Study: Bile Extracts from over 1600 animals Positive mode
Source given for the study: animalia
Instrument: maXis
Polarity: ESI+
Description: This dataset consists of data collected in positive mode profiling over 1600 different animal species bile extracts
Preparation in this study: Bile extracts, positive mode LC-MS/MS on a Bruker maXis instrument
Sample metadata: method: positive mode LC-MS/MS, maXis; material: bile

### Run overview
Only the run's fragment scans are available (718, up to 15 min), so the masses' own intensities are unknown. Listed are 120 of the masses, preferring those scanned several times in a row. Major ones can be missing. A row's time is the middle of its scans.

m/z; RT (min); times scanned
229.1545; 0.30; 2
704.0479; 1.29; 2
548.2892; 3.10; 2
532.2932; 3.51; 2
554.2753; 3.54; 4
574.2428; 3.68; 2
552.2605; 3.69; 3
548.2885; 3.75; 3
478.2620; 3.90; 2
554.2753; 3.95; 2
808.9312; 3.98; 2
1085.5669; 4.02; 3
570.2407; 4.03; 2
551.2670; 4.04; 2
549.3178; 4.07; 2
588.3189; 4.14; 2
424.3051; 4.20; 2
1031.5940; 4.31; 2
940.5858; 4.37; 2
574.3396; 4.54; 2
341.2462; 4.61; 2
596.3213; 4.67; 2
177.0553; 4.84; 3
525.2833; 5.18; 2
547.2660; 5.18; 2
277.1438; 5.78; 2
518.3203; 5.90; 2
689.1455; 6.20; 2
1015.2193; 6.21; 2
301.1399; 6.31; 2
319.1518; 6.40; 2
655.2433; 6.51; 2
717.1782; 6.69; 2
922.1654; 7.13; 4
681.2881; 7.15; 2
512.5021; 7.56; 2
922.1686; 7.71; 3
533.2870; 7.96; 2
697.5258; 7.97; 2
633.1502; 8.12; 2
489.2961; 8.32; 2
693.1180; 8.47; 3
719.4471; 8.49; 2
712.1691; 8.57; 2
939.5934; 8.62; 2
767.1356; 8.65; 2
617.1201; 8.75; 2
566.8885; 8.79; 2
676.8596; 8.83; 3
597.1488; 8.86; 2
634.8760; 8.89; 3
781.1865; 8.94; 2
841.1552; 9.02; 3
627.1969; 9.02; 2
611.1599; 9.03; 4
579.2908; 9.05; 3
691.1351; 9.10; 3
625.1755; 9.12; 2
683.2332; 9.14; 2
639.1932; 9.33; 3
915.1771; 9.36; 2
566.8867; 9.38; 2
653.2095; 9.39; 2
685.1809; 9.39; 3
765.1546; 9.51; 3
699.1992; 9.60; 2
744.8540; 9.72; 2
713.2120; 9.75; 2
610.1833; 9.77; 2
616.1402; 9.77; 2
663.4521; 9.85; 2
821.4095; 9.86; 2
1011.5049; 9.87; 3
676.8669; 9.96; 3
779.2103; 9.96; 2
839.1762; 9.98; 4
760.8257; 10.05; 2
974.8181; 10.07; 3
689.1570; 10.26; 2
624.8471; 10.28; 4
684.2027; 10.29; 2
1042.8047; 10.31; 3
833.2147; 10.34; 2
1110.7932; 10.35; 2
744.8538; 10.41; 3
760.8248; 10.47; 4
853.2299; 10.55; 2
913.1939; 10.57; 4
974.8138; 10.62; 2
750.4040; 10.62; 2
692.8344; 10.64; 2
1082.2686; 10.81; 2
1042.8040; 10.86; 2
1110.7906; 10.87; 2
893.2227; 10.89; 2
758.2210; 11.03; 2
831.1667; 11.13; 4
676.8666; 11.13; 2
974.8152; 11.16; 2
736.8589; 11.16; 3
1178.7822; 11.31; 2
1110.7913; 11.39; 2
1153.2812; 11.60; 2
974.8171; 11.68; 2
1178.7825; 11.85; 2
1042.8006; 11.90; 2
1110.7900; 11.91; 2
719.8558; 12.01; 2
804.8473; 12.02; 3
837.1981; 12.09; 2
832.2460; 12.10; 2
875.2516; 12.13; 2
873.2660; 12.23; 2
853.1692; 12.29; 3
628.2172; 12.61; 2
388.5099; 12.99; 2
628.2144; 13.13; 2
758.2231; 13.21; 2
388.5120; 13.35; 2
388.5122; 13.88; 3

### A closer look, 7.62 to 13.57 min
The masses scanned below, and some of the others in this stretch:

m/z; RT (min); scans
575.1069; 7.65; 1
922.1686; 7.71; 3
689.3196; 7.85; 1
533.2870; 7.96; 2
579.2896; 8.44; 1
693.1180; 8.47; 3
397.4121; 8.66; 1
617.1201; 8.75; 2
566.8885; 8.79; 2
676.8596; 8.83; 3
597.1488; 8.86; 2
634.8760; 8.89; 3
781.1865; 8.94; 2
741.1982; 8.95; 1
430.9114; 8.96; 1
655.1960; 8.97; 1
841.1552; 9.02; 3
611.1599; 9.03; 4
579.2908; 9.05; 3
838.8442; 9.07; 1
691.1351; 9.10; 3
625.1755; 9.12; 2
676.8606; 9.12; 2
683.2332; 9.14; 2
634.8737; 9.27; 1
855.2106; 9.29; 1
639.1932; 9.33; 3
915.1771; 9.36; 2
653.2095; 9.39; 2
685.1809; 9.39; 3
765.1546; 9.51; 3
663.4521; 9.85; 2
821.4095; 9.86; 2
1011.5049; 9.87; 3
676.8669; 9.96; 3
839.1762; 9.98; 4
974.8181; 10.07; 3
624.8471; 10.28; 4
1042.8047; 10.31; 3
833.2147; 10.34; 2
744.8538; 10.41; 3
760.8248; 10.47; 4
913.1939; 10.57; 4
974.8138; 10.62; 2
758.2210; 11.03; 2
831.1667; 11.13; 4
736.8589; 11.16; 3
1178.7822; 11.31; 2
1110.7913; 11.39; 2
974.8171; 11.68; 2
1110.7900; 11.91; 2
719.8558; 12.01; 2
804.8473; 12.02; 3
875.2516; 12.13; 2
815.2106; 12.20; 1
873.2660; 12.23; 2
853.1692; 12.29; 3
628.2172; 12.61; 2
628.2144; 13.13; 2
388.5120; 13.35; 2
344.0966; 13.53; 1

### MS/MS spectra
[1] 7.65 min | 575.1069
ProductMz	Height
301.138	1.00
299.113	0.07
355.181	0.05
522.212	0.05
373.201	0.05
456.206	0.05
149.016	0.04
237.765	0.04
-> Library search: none. Formula candidates: C23H29O13P2+ 0.13.

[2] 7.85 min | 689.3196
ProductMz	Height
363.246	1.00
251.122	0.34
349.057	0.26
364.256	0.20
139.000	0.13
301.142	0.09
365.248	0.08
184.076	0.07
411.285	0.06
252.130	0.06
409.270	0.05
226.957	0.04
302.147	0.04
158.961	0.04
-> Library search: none. Formula: undetermined.

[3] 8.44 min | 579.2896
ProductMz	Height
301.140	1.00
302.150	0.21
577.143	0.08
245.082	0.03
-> The ion is C32H44NaO8+. Estimated probability 0.91.
Peak assignments:
301.140: C16H22NaO4+

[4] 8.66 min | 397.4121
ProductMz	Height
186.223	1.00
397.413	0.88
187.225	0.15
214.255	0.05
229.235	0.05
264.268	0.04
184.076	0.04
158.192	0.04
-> C25H53N2O+; most likely C25H52N2O as [M+H]+. No structure assigned. Estimated probability 0.95. Class: Organic carbonic acids and derivatives.
Peak assignments:
186.223: C12H28N+
214.255: C14H32N+
397.413: C25H53N2O+ precursor
Possible structures for C25H52N2O [M+H]+ (probability):
1,3-didodecylurea, CCCCCCCCCCCCNC(=O)NCCCCCCCCCCCC 0.45
other 0.55

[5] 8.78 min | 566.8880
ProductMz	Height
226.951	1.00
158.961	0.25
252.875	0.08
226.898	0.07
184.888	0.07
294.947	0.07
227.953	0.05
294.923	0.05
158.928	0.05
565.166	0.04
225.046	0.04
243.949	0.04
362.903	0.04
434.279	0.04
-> Likely salt cluster ion. Estimated probability 0.86.

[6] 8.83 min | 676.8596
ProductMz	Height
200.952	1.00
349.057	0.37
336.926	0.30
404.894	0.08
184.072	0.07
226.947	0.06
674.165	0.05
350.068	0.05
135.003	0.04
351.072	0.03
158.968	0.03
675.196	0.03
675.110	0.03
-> Likely inorganic or metal-containing ion. A better scan would help confirm this. Estimated probability 0.78.

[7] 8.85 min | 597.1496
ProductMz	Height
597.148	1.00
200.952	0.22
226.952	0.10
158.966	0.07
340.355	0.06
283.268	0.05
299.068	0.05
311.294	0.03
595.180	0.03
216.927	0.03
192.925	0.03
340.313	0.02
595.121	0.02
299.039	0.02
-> Likely siloxane background ion. A better scan would help confirm this. Estimated probability 0.93.

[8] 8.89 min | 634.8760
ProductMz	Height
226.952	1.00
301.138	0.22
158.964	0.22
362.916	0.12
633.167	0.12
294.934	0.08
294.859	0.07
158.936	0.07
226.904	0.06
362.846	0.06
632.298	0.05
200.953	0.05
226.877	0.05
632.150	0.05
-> Likely salt cluster ion. A better scan would help confirm this. Estimated probability 0.78.

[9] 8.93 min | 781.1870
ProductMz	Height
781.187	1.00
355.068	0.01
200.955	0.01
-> Likely siloxane background ion. A better scan would help confirm this. Estimated probability 0.93.

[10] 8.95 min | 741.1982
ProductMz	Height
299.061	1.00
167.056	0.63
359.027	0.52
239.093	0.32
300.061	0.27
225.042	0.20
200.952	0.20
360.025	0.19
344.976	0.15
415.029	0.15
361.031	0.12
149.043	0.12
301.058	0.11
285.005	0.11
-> Likely siloxane background ion. Estimated probability 0.95.

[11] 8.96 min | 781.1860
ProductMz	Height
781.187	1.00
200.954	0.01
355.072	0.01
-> Likely siloxane background ion. A better scan would help confirm this. Estimated probability 0.93.

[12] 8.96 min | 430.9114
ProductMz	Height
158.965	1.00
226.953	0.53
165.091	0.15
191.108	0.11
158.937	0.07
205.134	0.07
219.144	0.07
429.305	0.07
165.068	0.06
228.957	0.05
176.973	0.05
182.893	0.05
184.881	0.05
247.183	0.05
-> Likely salt cluster ion. Estimated probability 0.80.

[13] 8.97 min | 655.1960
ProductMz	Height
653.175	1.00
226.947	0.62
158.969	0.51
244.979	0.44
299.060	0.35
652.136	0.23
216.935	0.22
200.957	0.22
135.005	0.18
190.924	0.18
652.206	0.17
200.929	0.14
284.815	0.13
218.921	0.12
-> Tentative composition C31H36NaO14+. A better scan would help confirm this.

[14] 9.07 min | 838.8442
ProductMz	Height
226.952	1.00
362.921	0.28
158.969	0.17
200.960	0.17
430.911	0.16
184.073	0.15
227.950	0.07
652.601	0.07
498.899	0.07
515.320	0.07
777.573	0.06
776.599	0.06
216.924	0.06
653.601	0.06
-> Likely salt cluster ion. Estimated probability 0.89.

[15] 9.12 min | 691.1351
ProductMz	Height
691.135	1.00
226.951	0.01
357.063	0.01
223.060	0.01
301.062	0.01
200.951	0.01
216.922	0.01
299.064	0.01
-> Likely inorganic or metal-containing ion. A better scan would help confirm this. Estimated probability 0.78.

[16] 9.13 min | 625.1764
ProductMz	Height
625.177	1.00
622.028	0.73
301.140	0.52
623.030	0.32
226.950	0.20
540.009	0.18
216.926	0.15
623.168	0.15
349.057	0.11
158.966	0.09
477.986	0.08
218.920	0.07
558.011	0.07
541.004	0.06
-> The ion is C28H33O16+. A better scan would help confirm this. Some main peaks are unassigned, so the spectrum may be mixed.

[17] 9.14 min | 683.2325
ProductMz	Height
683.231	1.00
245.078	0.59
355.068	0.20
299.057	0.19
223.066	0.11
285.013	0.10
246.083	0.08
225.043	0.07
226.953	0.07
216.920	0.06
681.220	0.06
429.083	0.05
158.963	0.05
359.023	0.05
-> Likely siloxane background ion. Estimated probability 0.95.

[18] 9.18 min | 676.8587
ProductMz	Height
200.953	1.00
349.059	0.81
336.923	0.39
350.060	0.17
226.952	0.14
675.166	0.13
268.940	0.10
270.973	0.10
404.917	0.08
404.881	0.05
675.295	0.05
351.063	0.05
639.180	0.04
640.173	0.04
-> Likely inorganic or metal-containing ion. A better scan would help confirm this. Estimated probability 0.78.

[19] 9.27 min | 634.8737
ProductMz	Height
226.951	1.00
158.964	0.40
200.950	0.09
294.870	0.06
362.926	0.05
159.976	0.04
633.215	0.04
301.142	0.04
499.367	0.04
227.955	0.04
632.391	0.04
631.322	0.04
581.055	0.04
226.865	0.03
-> Likely salt cluster ion. Estimated probability 0.80.

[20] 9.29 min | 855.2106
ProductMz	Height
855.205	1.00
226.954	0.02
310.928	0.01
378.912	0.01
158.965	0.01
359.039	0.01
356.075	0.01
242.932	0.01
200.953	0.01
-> Tentative composition C42H40NaO18+. A better scan would help confirm this.

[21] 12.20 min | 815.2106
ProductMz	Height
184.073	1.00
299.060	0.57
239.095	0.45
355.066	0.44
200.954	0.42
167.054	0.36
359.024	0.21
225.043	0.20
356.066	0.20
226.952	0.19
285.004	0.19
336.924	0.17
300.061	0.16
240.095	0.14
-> Likely siloxane background ion. A better scan would help confirm this. Estimated probability 0.93.

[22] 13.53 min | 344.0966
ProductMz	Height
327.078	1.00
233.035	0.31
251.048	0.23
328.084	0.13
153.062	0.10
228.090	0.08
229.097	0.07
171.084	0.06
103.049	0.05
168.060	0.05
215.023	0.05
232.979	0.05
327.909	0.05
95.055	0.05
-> Likely metal adduct ion. Estimated probability 0.58.

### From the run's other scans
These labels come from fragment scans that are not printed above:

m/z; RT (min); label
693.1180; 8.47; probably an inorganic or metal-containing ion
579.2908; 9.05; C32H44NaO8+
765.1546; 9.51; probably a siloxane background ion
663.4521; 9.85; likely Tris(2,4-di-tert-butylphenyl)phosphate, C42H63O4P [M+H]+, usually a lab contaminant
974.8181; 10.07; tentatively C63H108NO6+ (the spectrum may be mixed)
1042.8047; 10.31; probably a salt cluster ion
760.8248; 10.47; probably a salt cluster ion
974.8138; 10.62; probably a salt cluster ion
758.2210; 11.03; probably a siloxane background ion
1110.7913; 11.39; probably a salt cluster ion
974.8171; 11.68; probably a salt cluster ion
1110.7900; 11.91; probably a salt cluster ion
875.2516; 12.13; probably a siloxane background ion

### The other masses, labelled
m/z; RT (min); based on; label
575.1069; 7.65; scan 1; unassigned
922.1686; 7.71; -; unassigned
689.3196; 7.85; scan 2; unassigned
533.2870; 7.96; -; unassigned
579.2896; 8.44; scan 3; C32H44NaO8+
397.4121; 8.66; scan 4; probably C25H52N2O [M+H]+
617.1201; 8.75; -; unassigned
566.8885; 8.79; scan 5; probably a salt cluster ion
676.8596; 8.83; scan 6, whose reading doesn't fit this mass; unassigned
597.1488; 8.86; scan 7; probably a siloxane background ion
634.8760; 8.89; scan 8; probably a salt cluster ion
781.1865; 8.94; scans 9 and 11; probably a siloxane background ion
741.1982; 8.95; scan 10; probably a siloxane background ion
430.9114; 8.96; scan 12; probably a salt cluster ion
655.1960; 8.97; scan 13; tentatively C31H36NaO14+
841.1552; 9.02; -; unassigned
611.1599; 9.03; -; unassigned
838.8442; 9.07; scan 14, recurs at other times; probably a salt cluster ion (perhaps background, or a peak's tail)
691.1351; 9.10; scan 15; probably an inorganic or metal-containing ion
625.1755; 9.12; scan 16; probably C28H33O16+ (the spectrum may be mixed)
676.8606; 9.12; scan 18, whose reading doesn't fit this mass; unassigned
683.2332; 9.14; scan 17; probably a siloxane background ion
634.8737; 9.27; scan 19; probably a salt cluster ion
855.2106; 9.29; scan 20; tentatively C42H40NaO18+
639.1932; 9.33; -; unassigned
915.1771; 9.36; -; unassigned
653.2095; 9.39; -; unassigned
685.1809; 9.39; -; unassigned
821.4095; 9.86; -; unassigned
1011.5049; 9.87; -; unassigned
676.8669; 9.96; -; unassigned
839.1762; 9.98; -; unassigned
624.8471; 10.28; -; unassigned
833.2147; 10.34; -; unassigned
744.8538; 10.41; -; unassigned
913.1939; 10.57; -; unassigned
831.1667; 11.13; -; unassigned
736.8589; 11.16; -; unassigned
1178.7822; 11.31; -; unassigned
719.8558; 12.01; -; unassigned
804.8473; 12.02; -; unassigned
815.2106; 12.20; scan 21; probably a siloxane background ion
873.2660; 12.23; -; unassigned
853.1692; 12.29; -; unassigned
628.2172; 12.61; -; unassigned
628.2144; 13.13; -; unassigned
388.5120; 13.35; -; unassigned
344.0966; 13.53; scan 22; probably a metal adduct ion